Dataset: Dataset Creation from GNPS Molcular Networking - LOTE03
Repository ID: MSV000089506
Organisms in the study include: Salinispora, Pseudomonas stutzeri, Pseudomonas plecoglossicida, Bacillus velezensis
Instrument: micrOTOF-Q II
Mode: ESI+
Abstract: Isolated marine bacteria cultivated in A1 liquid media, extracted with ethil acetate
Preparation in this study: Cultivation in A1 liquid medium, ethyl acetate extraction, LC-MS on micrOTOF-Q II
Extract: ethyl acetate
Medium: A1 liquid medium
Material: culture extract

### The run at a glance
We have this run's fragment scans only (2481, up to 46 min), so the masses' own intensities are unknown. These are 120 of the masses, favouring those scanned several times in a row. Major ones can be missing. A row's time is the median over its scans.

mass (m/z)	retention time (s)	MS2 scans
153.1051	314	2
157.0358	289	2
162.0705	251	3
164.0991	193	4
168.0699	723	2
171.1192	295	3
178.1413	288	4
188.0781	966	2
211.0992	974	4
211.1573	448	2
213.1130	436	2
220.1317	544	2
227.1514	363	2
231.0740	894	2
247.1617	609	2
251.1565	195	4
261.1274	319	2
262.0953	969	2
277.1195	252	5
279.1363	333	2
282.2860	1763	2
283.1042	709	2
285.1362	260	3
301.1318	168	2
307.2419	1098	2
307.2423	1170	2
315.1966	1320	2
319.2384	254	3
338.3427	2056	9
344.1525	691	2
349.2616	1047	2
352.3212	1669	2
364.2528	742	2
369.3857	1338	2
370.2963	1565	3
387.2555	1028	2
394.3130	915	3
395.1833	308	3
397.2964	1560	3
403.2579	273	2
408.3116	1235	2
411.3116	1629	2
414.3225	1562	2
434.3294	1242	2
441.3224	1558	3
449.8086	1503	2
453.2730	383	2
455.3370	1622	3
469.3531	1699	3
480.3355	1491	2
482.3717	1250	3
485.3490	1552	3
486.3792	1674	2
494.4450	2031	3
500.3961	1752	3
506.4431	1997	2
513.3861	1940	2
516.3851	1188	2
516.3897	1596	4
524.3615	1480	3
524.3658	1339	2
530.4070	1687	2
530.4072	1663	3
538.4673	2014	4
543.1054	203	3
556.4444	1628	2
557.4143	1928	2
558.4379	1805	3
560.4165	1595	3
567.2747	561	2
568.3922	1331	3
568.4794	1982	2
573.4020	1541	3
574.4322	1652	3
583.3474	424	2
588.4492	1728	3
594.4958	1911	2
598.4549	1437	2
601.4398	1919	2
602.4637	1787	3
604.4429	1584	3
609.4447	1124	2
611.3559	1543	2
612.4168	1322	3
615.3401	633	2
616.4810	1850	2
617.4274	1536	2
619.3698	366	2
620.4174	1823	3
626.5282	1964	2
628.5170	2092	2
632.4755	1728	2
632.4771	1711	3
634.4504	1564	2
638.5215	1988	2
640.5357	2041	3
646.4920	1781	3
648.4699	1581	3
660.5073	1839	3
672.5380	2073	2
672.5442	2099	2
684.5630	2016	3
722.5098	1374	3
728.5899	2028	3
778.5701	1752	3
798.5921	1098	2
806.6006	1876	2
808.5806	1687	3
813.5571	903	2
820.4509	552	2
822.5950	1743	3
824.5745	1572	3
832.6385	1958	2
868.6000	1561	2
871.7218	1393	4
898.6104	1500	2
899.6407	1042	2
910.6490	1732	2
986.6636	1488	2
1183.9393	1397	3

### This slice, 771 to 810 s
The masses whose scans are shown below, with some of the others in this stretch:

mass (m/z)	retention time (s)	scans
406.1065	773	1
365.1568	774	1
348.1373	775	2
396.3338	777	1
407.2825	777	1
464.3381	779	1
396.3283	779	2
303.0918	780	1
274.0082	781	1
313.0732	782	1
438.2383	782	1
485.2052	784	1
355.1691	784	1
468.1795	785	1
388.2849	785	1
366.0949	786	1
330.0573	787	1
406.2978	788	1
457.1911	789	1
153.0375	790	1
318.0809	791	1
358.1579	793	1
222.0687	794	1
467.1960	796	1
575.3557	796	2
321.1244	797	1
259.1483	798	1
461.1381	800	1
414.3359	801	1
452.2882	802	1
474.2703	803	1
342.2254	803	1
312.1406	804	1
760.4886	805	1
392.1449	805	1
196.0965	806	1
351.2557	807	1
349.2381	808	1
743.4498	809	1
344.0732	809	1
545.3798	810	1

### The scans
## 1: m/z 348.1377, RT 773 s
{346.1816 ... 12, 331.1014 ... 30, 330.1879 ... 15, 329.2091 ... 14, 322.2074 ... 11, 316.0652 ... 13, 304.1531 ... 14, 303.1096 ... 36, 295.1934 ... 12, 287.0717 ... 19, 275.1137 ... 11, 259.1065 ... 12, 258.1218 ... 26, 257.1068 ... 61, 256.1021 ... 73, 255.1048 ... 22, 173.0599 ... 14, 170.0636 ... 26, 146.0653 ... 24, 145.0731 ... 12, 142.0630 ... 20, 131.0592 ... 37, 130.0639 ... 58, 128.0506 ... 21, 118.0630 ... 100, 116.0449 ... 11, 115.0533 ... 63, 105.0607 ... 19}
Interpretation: Tentative formulas, best first: C17H22N3O3S+ 0.35.

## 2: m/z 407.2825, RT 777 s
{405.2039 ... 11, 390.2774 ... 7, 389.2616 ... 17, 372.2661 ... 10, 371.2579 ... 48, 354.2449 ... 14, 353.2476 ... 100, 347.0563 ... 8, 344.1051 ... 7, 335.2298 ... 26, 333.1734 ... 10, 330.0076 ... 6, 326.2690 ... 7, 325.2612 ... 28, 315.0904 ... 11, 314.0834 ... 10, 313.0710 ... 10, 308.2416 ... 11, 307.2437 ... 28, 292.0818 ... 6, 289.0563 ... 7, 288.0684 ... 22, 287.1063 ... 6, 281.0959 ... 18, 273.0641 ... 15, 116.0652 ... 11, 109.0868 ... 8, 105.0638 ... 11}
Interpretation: Ion formula probably C24H39O5+.

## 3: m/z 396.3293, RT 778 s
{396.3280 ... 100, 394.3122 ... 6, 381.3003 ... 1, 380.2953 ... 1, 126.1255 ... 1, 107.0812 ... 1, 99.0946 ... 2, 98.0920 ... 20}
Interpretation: The ion is C27H42NO+.

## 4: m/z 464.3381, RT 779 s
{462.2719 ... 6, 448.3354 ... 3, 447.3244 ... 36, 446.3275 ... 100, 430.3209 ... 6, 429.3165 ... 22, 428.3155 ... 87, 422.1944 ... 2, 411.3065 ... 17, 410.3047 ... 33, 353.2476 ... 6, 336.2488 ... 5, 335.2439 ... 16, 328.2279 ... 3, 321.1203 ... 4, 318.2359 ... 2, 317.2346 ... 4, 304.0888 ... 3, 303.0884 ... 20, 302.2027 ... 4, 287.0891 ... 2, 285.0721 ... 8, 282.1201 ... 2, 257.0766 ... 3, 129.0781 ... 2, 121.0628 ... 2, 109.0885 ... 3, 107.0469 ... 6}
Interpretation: Likely formula C27H45NO5 ([M+H]+, ion C27H46NO5+). (p = 0.81).
Peak formulas, by exact mass: 353.2476: C24H33O2+; 410.3047: C27H40NO2+ loss of 3 H2O; 411.3065: C24H43O5+ loss of C3H3N; 428.3155: C27H42NO3+ loss of 2 H2O; 446.3275: C27H44NO4+ loss of H2O

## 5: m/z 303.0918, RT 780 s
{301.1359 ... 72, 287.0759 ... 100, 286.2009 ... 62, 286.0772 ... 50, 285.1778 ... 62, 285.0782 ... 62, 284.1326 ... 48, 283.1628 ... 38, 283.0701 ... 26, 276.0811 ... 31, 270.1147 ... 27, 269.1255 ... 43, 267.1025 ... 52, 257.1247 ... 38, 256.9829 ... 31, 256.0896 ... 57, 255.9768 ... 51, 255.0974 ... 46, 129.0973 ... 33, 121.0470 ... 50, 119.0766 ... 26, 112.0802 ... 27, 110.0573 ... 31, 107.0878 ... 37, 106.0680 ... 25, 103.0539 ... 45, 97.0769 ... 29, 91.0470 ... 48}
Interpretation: Precursor loses H2O to 285.0782, HCN to 276.0811. By mass alone: 97.0769 C5H9N2+.

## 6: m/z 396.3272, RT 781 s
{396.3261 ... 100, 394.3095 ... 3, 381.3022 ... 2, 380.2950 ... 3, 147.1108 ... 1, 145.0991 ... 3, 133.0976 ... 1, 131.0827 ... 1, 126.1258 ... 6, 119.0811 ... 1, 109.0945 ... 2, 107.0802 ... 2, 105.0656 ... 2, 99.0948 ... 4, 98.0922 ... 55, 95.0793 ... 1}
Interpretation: The ion is C27H42NO+. A better scan would help confirm this.

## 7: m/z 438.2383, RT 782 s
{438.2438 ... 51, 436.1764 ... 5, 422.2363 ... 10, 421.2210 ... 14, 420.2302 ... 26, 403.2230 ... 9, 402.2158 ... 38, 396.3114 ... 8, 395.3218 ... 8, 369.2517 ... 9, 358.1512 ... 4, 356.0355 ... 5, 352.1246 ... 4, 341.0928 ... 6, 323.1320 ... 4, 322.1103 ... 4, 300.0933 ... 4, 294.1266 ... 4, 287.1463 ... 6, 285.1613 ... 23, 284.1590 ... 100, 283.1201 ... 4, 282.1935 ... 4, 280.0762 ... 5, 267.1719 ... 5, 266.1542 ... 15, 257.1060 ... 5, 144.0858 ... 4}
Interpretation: Precursor loses H2O to 420.2302, 2 H2O to 402.2158. Tentative formulas, best first: C25H32N3O4+ 0.19.

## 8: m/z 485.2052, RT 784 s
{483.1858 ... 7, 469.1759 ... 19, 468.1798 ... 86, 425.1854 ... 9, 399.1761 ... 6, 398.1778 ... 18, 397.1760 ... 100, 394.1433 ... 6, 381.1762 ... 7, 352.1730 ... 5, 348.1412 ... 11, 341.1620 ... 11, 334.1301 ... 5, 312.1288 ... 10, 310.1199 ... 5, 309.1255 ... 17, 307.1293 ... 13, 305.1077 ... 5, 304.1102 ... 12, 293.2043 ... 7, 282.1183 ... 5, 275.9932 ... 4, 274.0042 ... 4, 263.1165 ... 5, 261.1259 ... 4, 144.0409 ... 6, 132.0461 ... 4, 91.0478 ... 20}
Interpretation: Precursor loses NH3 to 468.1798. Tentative formulas, best first: C24H29N4O7+ 0.58; C27H30N2NaO5+ 0.12; C21H33N4O7S+ 0.09. If C24H29N4O7+: peaks explained: 469.1759 C23H25N4O7+, 468.1798 C24H26N3O7+, 425.1854 C22H25N4O5+, 381.1762 C17H25N4O6+, 352.1730 C18H26NO6+, 348.1412 C18H22NO6+, 334.1301 C17H20NO6+, 307.1293 C15H19N2O5+, 293.2043 C20H25N2+, 144.0409 C4H6N3O3+, 132.0461 C8H6NO+.

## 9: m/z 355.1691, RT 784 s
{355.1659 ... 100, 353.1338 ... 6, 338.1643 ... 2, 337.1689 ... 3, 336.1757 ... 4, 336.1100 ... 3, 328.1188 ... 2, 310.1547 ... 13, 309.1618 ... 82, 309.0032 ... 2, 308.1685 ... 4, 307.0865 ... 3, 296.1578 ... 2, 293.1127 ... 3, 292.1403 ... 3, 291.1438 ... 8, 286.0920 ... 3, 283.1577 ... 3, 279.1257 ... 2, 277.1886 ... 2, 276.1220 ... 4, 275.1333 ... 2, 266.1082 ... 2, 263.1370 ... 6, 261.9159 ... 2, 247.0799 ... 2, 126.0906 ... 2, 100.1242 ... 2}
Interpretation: Precursor loses CH2O2 to 309.1618. Tentative formulas, best first: C20H23N2O4+ 0.35.

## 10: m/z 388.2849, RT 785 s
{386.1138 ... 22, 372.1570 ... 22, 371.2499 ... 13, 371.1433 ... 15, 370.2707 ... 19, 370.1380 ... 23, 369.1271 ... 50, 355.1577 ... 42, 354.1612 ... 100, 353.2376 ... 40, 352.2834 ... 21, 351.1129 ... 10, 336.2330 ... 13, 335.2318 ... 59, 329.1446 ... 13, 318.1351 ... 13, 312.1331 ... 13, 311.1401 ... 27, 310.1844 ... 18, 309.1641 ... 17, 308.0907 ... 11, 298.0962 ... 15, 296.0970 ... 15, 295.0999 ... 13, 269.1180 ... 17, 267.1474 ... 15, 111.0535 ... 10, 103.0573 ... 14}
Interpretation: Ion formula probably C24H38NO3+. A better scan would help confirm this. Some main peaks are unassigned, so the spectrum may be mixed.

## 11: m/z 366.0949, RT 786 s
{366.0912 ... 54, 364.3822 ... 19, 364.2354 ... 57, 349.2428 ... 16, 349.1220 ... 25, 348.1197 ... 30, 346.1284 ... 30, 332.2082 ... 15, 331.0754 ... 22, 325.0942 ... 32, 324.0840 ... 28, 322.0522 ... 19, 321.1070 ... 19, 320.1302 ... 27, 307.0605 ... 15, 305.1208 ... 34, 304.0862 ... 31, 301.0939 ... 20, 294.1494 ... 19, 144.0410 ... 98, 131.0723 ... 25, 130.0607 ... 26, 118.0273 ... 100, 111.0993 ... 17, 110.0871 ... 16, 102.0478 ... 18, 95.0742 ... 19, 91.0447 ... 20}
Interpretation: Precursor loses C2H2O to 324.0840.

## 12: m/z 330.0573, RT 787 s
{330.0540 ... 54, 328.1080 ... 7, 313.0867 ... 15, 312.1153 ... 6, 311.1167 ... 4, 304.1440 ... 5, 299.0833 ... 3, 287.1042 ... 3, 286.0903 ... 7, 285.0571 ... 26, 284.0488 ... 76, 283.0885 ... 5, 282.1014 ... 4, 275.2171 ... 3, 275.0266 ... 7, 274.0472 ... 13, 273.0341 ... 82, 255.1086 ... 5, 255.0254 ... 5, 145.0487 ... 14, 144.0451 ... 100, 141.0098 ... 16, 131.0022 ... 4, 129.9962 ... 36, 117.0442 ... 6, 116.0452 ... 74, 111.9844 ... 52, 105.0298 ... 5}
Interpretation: Likely formula C15H11N3O4S ([M+H]+, ion C15H12N3O4S+). (p = 0.75).
Peak formulas, by exact mass: 105.0298: C2H5N2O3+; 111.9844: C4H2NOS+; 116.0452: C3H6N3O2+; 117.0442: C7H5N2+; 129.9962: C4H4NO2S+; 144.0451: C9H6NO+; 255.0254: C13H7N2O2S+ loss of C2H5NO2; 273.0341: C13H9N2O3S+ loss of C2H3NO; 284.0488: C14H10N3O2S+ loss of CH2O2; 330.0540: precursor
Ranked candidates for C15H11N3O4S [M+H]+: Indolokine A3, O=C(O)CNC(=O)c1csc(C(=O)c2c[nH]c3ccccc23)n1 0.48; none of these 0.52

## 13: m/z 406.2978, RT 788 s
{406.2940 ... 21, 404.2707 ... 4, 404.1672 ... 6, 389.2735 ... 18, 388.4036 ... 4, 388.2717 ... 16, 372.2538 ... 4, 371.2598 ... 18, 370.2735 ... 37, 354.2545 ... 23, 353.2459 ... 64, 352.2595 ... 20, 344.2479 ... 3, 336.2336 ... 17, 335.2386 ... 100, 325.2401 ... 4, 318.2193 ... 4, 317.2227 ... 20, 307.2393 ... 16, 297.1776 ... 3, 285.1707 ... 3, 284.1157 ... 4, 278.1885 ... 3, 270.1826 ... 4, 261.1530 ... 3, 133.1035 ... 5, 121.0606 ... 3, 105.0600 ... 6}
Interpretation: Likely formula C24H39NO4 ([M+H]+, ion C24H40NO4+). (p = 0.81). Likely class: Steroids and steroid derivatives.
Peak formulas, by exact mass: 307.2393: C23H31+; 335.2386: C24H31O+; 336.2336: C23H30NO+; 353.2459: C24H33O2+ loss of 2 H2O + NH3; 370.2735: C24H36NO2+ loss of 2 H2O; 371.2598: C24H35O3+ loss of H2O + NH3; 389.2735: C24H37O4+ loss of NH3; 406.2940: precursor
Ranked candidates: CC(CCC(N)=O)C1CCC2C3C(=O)CC4CC(O)CCC4(C)C3CC(O)C12C as [M+H]+ (in silico) 0.11; 9(11),(5beta)-Cholenic acid-3alpha-ol-12-one, CC(CCC(=O)O)C1CCC2C3CCC4CC(O)CCC4(C)C3=CC(=O)C12C as [M+NH4]+ 0.06; 3beta-Hydroxy-19-oxochol-5-en-24-oic Acid, CC(CCC(=O)O)C1CCC2C3CC=C4CC(O)CCC4(C=O)C3CCC12C as [M+NH4]+ 0.05; none of these 0.78

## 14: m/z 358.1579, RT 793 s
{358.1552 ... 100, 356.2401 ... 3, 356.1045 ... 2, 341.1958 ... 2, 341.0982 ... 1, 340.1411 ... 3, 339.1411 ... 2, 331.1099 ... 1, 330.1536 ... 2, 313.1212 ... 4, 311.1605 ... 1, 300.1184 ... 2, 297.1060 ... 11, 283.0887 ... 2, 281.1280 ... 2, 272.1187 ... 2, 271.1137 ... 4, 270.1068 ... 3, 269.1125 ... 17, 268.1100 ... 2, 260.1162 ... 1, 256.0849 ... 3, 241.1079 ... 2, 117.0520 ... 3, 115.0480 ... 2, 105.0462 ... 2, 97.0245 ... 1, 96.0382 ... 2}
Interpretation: Ion formula probably C19H21FN3O3+. (p = 0.57).
Peak formulas, by exact mass: 270.1068: C15H13FN3O+ loss of C4H8O2; 271.1137: C17H16FO2+ loss of C2H5N3O; 283.0887: C16H12FN2O2+ loss of C3H9NO; 297.1060: C17H14FN2O2+ loss of C2H7NO; 358.1552: precursor

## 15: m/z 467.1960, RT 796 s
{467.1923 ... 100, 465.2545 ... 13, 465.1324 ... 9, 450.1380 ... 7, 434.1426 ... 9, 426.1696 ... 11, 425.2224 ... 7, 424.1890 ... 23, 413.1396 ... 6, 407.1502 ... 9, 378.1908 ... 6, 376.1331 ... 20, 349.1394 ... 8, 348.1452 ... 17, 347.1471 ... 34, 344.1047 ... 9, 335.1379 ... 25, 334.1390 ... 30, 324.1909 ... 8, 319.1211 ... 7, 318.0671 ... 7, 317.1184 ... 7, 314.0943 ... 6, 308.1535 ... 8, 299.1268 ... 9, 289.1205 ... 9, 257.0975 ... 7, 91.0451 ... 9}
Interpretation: Precursor loses HNCO to 424.1890, C3H9NO2 to 376.1331.

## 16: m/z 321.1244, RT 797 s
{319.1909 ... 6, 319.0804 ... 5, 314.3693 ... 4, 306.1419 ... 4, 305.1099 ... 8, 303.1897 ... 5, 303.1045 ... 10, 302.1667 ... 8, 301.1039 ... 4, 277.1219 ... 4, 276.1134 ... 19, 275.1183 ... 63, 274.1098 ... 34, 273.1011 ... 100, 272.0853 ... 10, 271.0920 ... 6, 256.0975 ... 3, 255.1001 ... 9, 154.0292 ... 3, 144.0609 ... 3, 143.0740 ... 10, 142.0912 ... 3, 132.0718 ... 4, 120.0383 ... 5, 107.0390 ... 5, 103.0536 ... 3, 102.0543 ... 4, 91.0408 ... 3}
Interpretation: Ion formula probably C19H17N2O3+. (p = 0.68).
Peak formulas, by exact mass: 102.0543: C4H8NO2+; 255.1001: C16H15O3+ loss of C3H2N2; 273.1011: C18H13N2O+ loss of CH4O2; 275.1183: C18H15N2O+ loss of CH2O2

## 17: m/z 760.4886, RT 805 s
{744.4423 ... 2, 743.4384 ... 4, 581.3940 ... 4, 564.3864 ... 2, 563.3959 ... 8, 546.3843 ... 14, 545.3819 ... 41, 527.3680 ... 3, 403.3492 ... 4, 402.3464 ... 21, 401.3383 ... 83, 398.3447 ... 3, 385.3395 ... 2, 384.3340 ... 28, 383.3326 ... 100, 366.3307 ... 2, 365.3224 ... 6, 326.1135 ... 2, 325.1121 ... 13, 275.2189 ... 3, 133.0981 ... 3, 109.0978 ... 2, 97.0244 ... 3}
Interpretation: Likely formula C39H66O13 ([M+NH4]+, ion C39H70NO13+). (p = 0.95). Likely class: Steroids and steroid derivatives.
Peak formulas, by exact mass: 325.1121: C12H21O10+; 365.3224: C27H41+; 383.3326: C27H43O+; 401.3383: C27H45O2+; 563.3959: C33H55O7+; 581.3940: C29H57O11+

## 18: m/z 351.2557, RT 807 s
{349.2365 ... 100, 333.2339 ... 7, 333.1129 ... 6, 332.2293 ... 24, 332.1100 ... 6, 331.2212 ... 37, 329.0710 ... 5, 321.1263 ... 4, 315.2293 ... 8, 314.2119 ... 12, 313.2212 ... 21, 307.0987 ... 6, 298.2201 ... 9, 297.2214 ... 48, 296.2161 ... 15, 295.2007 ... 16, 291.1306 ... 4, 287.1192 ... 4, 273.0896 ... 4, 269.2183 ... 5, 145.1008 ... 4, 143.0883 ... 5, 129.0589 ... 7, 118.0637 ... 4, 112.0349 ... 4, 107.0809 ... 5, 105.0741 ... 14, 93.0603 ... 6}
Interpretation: Ion formula probably C21H35O4+.

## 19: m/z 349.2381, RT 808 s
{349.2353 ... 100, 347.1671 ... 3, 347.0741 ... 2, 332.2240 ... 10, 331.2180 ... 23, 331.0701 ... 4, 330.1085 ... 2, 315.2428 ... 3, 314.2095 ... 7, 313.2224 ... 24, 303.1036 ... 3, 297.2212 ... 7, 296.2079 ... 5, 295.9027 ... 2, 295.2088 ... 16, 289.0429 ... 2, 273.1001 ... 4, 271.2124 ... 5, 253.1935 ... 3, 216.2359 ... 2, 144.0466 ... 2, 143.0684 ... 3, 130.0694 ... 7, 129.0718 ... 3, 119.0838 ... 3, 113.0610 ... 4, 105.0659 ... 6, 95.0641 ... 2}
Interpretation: The ion is C21H33O4+. A better scan would help confirm this.

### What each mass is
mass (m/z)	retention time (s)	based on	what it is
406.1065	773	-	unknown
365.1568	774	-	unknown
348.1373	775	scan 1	unknown
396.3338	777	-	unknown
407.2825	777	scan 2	tentatively C24H39O5+
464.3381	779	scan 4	probably C27H45NO5 [M+H]+
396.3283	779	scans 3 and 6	probably C27H42NO+
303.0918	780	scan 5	unknown
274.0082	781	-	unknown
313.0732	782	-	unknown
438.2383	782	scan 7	unknown
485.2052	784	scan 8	unknown
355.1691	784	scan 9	unknown
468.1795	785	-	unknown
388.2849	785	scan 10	tentatively C24H38NO3+ (the spectrum may be mixed)
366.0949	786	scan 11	unknown
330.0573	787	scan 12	probably C15H11N3O4S [M+H]+
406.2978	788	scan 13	probably C24H39NO4 [M+H]+
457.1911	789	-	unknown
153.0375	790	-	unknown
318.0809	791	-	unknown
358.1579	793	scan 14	tentatively C19H21FN3O3+
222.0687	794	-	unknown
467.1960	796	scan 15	unknown
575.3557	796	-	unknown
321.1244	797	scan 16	tentatively C19H17N2O3+
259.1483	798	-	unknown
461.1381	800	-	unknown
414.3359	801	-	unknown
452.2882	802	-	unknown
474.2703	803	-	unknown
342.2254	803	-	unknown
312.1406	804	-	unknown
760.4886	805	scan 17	probably C39H66O13 [M+NH4]+
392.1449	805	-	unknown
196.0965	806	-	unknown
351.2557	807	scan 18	tentatively C21H35O4+
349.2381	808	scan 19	probably C21H33O4+
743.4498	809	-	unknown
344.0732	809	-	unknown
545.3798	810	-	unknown